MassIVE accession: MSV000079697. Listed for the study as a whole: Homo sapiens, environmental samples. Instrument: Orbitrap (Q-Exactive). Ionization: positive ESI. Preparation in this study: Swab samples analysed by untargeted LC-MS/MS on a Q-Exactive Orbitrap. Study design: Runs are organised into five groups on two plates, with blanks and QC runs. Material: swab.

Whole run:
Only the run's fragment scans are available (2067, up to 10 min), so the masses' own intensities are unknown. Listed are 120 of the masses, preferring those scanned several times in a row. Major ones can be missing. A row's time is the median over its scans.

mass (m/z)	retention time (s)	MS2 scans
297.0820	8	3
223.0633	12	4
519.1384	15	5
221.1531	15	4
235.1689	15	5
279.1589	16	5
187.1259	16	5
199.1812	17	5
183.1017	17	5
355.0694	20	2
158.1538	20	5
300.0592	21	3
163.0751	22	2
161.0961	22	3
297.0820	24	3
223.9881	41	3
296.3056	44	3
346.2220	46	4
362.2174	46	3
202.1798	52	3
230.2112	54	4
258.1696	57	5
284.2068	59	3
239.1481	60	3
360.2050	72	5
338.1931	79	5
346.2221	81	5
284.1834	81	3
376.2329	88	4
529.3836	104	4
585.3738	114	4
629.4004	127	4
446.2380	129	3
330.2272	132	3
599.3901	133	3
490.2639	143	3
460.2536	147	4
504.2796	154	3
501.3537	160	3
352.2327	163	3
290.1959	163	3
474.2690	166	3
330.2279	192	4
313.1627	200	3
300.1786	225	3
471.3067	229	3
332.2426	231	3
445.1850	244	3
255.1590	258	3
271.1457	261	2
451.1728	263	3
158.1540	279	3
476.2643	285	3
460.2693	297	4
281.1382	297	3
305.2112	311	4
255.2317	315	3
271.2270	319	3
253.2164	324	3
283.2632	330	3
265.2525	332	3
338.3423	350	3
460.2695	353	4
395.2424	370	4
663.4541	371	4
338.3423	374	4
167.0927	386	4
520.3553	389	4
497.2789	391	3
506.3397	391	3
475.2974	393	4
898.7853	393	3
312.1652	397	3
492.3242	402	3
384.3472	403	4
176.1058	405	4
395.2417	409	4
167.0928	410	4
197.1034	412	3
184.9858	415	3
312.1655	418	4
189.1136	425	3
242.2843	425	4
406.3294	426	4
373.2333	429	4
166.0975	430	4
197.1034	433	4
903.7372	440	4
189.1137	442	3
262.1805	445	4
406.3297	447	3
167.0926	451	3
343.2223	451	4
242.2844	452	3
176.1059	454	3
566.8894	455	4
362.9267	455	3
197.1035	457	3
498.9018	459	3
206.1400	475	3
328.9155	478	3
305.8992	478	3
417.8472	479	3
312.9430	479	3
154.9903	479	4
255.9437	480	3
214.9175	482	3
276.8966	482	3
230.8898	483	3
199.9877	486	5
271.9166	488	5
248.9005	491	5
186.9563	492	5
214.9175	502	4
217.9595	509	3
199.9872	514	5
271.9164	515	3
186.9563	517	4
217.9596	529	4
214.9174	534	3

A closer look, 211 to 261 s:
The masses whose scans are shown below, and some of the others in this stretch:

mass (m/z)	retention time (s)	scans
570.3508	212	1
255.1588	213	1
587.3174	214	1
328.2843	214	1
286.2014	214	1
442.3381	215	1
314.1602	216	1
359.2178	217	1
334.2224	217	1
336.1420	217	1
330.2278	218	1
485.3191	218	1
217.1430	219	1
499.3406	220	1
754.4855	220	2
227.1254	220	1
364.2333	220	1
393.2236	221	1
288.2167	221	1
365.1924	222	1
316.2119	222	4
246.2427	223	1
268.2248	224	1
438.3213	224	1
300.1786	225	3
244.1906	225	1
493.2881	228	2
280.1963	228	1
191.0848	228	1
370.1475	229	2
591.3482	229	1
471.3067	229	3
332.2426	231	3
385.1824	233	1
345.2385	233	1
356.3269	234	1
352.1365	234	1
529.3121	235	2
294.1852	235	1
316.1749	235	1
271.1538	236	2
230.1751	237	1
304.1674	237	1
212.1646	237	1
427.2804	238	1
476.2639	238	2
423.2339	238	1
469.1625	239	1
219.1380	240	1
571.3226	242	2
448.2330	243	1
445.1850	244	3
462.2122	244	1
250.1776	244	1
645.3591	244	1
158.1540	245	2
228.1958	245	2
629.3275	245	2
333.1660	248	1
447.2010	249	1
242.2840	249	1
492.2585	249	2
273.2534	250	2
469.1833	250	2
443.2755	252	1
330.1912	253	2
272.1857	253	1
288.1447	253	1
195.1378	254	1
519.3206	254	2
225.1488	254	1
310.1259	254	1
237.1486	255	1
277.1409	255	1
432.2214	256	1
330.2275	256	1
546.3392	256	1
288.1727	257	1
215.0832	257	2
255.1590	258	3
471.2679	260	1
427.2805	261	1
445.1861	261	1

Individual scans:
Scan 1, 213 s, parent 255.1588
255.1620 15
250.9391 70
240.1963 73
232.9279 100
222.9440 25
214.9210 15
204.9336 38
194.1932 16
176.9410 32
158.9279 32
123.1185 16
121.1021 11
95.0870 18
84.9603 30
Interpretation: The ion is C14H23O4+. This scan alone may not settle the call. Some main peaks are unassigned, so the spectrum may be mixed.

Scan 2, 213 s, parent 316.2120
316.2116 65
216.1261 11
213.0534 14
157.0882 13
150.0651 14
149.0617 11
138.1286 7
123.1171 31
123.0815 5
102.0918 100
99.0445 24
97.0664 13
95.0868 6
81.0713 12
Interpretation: Tentative composition C16H30NO5+.
Assigned peaks: 316.2116 = C16H30NO5+ (precursor); 157.0882 = C11H11N+•; 138.1286 = C9H16N+; 123.0815 = C8H11O+; 102.0918 = C5H12NO+; 99.0445 = C5H7O2+; 95.0868 = C7H11+

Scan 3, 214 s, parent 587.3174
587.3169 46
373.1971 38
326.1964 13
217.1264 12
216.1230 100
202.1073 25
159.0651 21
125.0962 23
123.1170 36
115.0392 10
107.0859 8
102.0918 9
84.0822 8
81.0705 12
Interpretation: Small ions: 115.0392 C5H7O3+, 107.0859 C8H11+, 102.0918 C5H12NO+, 81.0705 C6H9+.

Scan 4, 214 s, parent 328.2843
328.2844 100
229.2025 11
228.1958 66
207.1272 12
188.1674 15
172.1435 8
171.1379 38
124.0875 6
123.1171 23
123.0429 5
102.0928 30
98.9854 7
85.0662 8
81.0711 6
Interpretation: No annotation.

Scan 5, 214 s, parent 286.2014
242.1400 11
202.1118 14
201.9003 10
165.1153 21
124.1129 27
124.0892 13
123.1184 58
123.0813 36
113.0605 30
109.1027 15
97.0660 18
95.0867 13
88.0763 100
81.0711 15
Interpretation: Tentative composition C15H28NO4+.
Assigned peaks: 242.1400 = C12H20NO4+; 165.1153 = C10H15NO+•; 124.1129 = C8H14N+; 123.0813 = C8H11O+; 113.0605 = C6H9O2+; 97.0660 = C6H9O+; 95.0867 = C7H11+; 88.0763 = C4H10NO+; 81.0711 = C6H9+

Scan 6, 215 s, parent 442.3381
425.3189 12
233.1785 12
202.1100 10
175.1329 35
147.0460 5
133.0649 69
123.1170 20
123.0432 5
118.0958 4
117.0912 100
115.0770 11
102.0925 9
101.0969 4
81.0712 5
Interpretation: Likely PPG (7), CC(O)COC(C)COC(C)COC(C)COC(C)COC(C)COC(C)CO (C21H44O8, [M+NH4]+).
Possible structures for C21H44O8 [M+NH4]+ (probability): PPG (7), CC(O)COC(C)COC(C)COC(C)COC(C)COC(C)COC(C)CO 74%; something else 26%
Assigned peaks: 233.1785 = C15H23NO+•; 175.1329 = C9H19O3+; 133.0649 = C9H9O+; 117.0912 = C6H13O2+

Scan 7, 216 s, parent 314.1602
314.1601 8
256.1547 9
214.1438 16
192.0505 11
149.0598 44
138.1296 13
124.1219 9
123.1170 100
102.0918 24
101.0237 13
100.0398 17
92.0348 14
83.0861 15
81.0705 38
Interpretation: Mass differences fit C6H8O6 to 138.1296. Ranked ion formulas (unconfirmed): C15H24NO6+ 0.70. If C15H24NO6+: assigned ions: 256.1547 C13H22NO4+, 214.1438 C11H20NO3+, 192.0505 C6H10NO6+, 149.0598 C9H9O2+, 102.0918 C5H12NO+, 101.0237 C4H5O3+, 100.0398 C4H6NO2+, 92.0348 C2H6NO3+, 83.0861 C6H11+, 81.0705 C6H9+.

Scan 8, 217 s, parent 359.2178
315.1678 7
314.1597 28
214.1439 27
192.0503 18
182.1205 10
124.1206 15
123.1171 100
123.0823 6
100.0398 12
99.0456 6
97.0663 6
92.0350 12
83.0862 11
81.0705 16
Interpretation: C17H31N2O6+; most likely C17H27NO6 as [M+NH4]+. No structure assigned.
Assigned peaks: 314.1597 = C15H24NO6+; 214.1439 = C11H20NO3+; 192.0503 = C6H10NO6+; 100.0398 = C4H6NO2+; 92.0350 = C2H6NO3+; 83.0862 = C6H11+; 81.0705 = C6H9+

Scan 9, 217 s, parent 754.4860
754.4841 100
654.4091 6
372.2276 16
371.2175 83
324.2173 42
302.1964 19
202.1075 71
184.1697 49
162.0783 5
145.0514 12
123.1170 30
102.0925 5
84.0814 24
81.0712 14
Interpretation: Small ions: 102.0925 C5H12NO+, 84.0814 C5H10N+. Often a marker: 84.0814 (lysine or pipecolate immonium); isomers are possible.

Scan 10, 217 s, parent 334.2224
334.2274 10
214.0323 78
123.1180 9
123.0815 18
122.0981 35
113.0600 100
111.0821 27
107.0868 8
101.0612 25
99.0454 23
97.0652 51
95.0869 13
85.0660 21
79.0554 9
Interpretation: Tentative composition C16H32NO6+. This scan alone may not settle the call.

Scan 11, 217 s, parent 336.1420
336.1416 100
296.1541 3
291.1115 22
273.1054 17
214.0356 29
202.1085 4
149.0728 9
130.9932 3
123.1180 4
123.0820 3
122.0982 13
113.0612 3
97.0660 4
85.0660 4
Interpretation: Not annotated.

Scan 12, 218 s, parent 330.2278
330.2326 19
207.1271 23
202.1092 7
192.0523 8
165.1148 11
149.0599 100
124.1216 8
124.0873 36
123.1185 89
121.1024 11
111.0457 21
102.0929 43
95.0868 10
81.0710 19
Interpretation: The ion is C17H32NO5+. This scan alone may not settle the call.

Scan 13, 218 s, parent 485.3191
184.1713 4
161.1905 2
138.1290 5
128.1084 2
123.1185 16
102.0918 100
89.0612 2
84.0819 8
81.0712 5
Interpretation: Small ions: 138.1290 C9H16N+, 102.0918 C5H12NO+, 84.0819 C5H10N+.

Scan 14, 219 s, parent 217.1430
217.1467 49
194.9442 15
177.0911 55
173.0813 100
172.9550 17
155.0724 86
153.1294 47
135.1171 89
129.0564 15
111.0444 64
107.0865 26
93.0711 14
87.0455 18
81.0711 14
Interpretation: C11H21O4+; most likely C11H20O4 as [M+H]+. No structure assigned. This scan alone may not settle the call.
Possible structures for C11H20O4 [M+H]+ (probability): Undecanedioic acid, O=C(O)CCCCCCCCCC(=O)O 25%; something else 75%
Assigned peaks: 217.1467 = C11H21O4+ (precursor); 173.0813 = C8H13O4+; 135.1171 = C10H15+; 111.0444 = C6H7O2+; 107.0865 = C8H11+; 93.0711 = C7H9+; 81.0711 = C6H9+

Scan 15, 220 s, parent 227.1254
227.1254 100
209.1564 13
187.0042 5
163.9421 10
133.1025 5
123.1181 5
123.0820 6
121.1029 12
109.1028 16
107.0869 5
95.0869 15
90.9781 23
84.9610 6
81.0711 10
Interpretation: Tentative composition C10H20NaO4+. This scan alone may not settle the call.

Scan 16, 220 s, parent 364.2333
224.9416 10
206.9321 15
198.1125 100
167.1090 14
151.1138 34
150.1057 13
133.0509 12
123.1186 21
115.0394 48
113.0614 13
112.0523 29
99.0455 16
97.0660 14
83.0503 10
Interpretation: Small ions: 115.0394 C5H7O3+, 83.0503 C5H7O+.

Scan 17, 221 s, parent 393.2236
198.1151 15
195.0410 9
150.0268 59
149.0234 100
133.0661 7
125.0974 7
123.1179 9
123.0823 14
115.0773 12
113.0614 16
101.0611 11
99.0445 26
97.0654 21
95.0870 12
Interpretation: Tentative composition C20H34NaO6+. This scan alone may not settle the call.
Assigned peaks: 149.0234 = C8H5O3+; 133.0661 = C9H9O+; 125.0974 = C8H13O+; 99.0445 = C5H7O2+; 97.0654 = C6H9O+

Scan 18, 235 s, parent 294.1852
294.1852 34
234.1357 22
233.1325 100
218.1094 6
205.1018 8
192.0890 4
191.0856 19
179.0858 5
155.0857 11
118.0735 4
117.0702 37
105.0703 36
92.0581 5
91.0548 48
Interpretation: The ion is C20H24NO+. Likely class: Dibenzocycloheptenes.
Assigned peaks: 294.1852 = C20H24NO+ (precursor); 233.1325 = C18H17+; 205.1018 = C16H13+; 191.0856 = C15H11+; 179.0858 = C14H11+; 155.0857 = C12H11+; 117.0702 = C9H9+; 105.0703 = C8H9+; 91.0548 = C7H7+

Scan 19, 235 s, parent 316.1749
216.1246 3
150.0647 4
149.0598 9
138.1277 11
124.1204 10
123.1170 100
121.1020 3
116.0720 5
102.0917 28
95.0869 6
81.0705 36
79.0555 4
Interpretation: Ranked ion formulas (unconfirmed): C15H26NO6+ 0.71. If C15H26NO6+: assigned product ions: 149.0598 C9H9O2+, 138.1277 C9H16N+, 102.0917 C5H12NO+, 81.0705 C6H9+.

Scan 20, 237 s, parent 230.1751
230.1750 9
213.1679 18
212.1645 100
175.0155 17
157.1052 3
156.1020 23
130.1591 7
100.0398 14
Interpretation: C12H24NO3+; most likely C12H23NO3 as [M+H]+. No structure assigned. Likely class: Fatty Acyls.
Possible structures for C12H23NO3 [M+H]+ (probability): 4-(dibutylamino)-4-oxobutanoic acid, CCCCN(CCCC)C(=O)CCC(=O)O 32%; 4-(octylamino)-4-oxobutanoic acid, CCCCCCCCNC(=O)CCC(=O)O 4%; 4-[bis(2-methylpropyl)amino]-4-oxobutanoic acid, CC(C)CN(CC(C)C)C(=O)CCC(=O)O 4%; something else 60%
Assigned peaks: 230.1750 = C12H24NO3+ (precursor); 212.1645 = C12H22NO2+; 156.1020 = C8H14NO2+; 130.1591 = C8H20N+; 100.0398 = C4H6NO2+

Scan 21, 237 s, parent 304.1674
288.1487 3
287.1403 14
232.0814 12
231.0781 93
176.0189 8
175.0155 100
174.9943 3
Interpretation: C14H27NO4P+; most likely C14H23O4P as [M+NH4]+. No structure assigned.
Possible structures for C14H23O4P [M+NH4]+ (probability): dibutyl phenyl phosphate, CCCCOP(=O)(OCCCC)Oc1ccccc1 10%; (2,4-ditert-butylphenyl) dihydrogen phosphate, CC(C)(C)c1ccc(OP(=O)(O)O)c(C(C)(C)C)c1 9%; (3,5-ditert-butylphenyl) dihydrogen phosphate, CC(C)(C)c1cc(OP(=O)(O)O)cc(C(C)(C)C)c1 5%; something else 76%
Assigned peaks: 287.1403 = C14H24O4P+; 231.0781 = C10H16O4P+; 175.0155 = C6H8O4P+

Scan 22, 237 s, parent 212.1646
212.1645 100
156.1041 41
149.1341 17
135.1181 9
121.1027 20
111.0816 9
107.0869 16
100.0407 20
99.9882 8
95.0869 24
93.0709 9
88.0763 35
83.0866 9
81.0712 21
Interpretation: Tentative composition C12H22NO2+.

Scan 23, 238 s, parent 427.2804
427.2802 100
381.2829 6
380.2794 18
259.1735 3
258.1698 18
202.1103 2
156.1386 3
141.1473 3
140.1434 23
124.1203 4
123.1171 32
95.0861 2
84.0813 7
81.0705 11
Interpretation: Tentative composition C22H39N2O6+.
Assigned peaks: 427.2802 = C22H39N2O6+ (precursor); 258.1698 = C13H24NO4+; 156.1386 = C9H18NO+; 140.1434 = C9H18N+; 95.0861 = C7H11+; 84.0813 = C5H10N+; 81.0705 = C6H9+

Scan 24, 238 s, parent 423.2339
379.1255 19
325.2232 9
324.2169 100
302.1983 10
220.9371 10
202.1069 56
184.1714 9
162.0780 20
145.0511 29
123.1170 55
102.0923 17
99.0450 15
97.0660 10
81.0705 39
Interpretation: Small ions: 102.0923 C5H12NO+, 99.0450 C5H7O2+, 81.0705 C6H9+.

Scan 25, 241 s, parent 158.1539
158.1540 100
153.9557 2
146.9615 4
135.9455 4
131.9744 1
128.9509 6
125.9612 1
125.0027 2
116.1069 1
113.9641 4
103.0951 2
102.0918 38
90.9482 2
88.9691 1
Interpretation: C9H20NO+; most likely C9H19NO as [M+H]+. No structure assigned.
Assigned peaks: 158.1540 = C9H20NO+ (precursor); 102.0918 = C5H12NO+

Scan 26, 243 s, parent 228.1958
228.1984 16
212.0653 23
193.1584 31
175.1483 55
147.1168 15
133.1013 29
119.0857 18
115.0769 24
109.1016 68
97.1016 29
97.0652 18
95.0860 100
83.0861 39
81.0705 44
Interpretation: The ion is C13H26NO2+. Likely class: Fatty Acyls.
Assigned peaks: 228.1984 = C13H26NO2+ (precursor); 193.1584 = C13H21O+; 175.1483 = C13H19+; 147.1168 = C11H15+; 133.1013 = C10H13+; 119.0857 = C9H11+; 109.1016 = C8H13+; 97.1016 = C7H13+; 97.0652 = C6H9O+; 95.0860 = C7H11+; 83.0861 = C6H11+; 81.0705 = C6H9+

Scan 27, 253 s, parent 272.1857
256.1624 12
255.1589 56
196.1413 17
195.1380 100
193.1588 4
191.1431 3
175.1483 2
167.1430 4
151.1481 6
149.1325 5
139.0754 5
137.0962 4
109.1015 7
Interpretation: The ion is C14H26NO4+.
Assigned peaks: 255.1589 = C14H23O4+; 195.1380 = C12H19O2+; 151.1481 = C11H19+; 149.1325 = C11H17+; 139.0754 = C8H11O2+; 109.1015 = C8H13+

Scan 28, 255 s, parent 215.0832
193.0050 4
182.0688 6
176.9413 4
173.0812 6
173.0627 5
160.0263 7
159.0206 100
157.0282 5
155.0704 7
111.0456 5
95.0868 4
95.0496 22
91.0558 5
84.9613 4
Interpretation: Mass differences fit C4H8 to 159.0206. Small ions: 95.0496 C6H7O+.

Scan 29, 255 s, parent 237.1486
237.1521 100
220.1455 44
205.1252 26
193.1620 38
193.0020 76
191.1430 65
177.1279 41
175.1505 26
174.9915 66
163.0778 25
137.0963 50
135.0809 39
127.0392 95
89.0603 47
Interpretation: Mass differences fit CH2O2 to 191.1430, C2H4O2 to 177.1279. Small ions: 135.0809 C9H11O+, 89.0603 C4H9O2+. Often a marker: 89.0603 (polyethylene glycol unit); isomers are possible.

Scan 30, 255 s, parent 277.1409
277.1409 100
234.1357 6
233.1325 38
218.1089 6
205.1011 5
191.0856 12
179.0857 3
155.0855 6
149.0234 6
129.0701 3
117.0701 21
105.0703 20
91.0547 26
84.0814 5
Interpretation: Small ions: 105.0703 C8H9+, 91.0547 C7H7+, 84.0814 C5H10N+. Often a marker: 91.0547 (benzyl or tropylium); isomers are possible.

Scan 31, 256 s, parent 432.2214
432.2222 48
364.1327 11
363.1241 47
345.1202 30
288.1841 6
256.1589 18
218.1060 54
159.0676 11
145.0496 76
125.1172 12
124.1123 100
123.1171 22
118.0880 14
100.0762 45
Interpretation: Small ions: 124.1123 C8H14N+, 100.0762 C5H10NO+.

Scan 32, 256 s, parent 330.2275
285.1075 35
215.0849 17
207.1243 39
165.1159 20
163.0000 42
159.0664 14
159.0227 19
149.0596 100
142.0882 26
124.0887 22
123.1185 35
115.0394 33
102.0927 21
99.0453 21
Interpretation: C17H32NO5+; most likely C17H28O5 as [M+NH4]+. No structure assigned. This scan alone may not settle the call.
Assigned peaks: 207.1243 = C9H19O5+; 165.1159 = C10H15NO+•; 159.0664 = C7H11O4+; 149.0596 = C9H9O2+; 115.0394 = C5H7O3+; 99.0453 = C5H7O2+

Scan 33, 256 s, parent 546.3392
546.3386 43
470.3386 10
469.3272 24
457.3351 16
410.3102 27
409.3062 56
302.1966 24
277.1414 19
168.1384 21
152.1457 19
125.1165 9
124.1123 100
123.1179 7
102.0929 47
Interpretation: Small ions: 124.1123 C8H14N+.

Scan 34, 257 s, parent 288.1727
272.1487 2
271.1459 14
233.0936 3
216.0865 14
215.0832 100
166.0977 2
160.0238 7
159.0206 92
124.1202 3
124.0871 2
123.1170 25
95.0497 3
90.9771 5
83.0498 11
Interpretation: Tentative composition C14H27NO3P+. This ion alone may not settle the call.
Assigned peaks: 271.1459 = C14H24O3P+; 215.0832 = C10H16O3P+; 159.0206 = C6H8O3P+

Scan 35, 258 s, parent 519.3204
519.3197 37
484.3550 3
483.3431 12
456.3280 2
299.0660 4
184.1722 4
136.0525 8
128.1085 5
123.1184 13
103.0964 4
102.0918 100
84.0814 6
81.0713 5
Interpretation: Small ions: 102.0918 C5H12NO+, 84.0814 C5H10N+.

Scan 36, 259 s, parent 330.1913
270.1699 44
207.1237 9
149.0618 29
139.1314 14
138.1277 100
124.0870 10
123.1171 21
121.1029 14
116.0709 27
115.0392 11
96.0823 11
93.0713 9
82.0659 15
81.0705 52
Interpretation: Tentative composition C16H28NO6+. This ion alone may not settle the call.
Assigned peaks: 270.1699 = C14H24NO4+; 207.1237 = C9H19O5+; 138.1277 = C9H16N+; 116.0709 = C5H10NO2+; 115.0392 = C5H7O3+; 82.0659 = C5H8N+; 81.0705 = C6H9+

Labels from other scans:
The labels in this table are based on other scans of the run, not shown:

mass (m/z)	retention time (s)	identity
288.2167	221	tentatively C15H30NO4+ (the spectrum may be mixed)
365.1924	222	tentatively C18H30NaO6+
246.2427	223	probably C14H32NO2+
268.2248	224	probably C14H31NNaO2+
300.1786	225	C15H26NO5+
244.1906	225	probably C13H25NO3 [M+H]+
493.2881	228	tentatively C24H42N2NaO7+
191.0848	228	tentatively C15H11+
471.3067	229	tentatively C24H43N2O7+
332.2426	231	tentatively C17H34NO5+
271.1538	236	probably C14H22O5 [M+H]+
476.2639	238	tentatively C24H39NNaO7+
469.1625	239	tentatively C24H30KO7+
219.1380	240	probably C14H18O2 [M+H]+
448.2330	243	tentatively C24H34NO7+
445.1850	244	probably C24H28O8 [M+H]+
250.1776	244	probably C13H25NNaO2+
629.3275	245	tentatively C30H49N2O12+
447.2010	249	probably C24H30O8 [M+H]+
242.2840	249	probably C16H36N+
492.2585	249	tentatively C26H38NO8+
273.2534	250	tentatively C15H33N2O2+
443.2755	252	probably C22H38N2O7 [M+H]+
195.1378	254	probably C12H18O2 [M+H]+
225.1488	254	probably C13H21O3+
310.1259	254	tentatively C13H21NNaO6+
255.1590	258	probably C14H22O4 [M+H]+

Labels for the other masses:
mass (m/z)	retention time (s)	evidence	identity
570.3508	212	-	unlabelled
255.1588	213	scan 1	probably C14H23O4+ (the spectrum may be mixed)
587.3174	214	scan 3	unlabelled
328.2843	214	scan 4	unlabelled
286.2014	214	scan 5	tentatively C15H28NO4+
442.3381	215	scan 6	likely PPG (7), C21H44O8 [M+NH4]+, usually a lab contaminant
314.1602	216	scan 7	unlabelled
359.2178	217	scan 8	probably C17H27NO6 [M+NH4]+
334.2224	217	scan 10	tentatively C16H32NO6+
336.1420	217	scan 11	unlabelled
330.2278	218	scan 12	probably C17H32NO5+
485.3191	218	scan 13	unlabelled
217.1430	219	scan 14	probably C11H20O4 [M+H]+
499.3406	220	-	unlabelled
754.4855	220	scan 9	unlabelled
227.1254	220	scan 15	tentatively C10H20NaO4+
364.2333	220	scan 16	unlabelled
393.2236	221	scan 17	tentatively C20H34NaO6+
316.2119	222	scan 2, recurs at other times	tentatively C16H30NO5+ (perhaps background, or a peak's tail)
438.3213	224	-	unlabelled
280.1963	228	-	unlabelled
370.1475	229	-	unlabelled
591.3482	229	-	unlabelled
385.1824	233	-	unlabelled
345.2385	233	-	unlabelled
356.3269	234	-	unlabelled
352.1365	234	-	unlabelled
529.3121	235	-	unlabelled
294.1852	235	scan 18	C20H24NO+
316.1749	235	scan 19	unlabelled
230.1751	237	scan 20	probably C12H23NO3 [M+H]+
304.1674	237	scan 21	probably C14H23O4P [M+NH4]+
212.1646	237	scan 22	tentatively C12H22NO2+
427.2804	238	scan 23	tentatively C22H39N2O6+
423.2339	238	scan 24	unlabelled
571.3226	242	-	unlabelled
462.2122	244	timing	probably [M+NH4]+ of the molecule that gives 445.1850 (C24H28O8)
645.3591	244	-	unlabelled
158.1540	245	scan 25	probably C9H19NO [M+H]+
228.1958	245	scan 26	C13H26NO2+
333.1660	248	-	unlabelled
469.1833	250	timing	probably [M+Na]+ of the molecule that gives 447.2010 (C24H30O8)
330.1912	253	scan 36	tentatively C16H28NO6+
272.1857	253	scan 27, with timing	probably [M+NH4]+ of the molecule that gives 255.1590 (C14H22O4)
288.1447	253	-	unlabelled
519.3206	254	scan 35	unlabelled
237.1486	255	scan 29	unlabelled
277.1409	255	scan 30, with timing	probably [M+Na]+ of the molecule that gives 255.1590 (C14H22O4)
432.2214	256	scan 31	unlabelled
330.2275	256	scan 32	probably C17H28O5 [M+NH4]+
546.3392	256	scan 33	unlabelled
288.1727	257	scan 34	tentatively C14H27NO3P+
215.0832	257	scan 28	unlabelled
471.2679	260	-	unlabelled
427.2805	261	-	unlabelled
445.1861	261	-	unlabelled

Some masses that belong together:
- At 244 s, 2 masses probably come from one molecule, C24H28O8: 445.1850 [M+H]+ and 462.2122 [M+NH4]+.
- At 249 s, 2 masses probably come from one molecule, C24H30O8: 447.2010 [M+H]+ and 469.1833 [M+Na]+.
- At 258 s, 3 masses probably come from one molecule, C14H22O4: 255.1590 [M+H]+, 277.1409 [M+Na]+ and 272.1857 [M+NH4]+.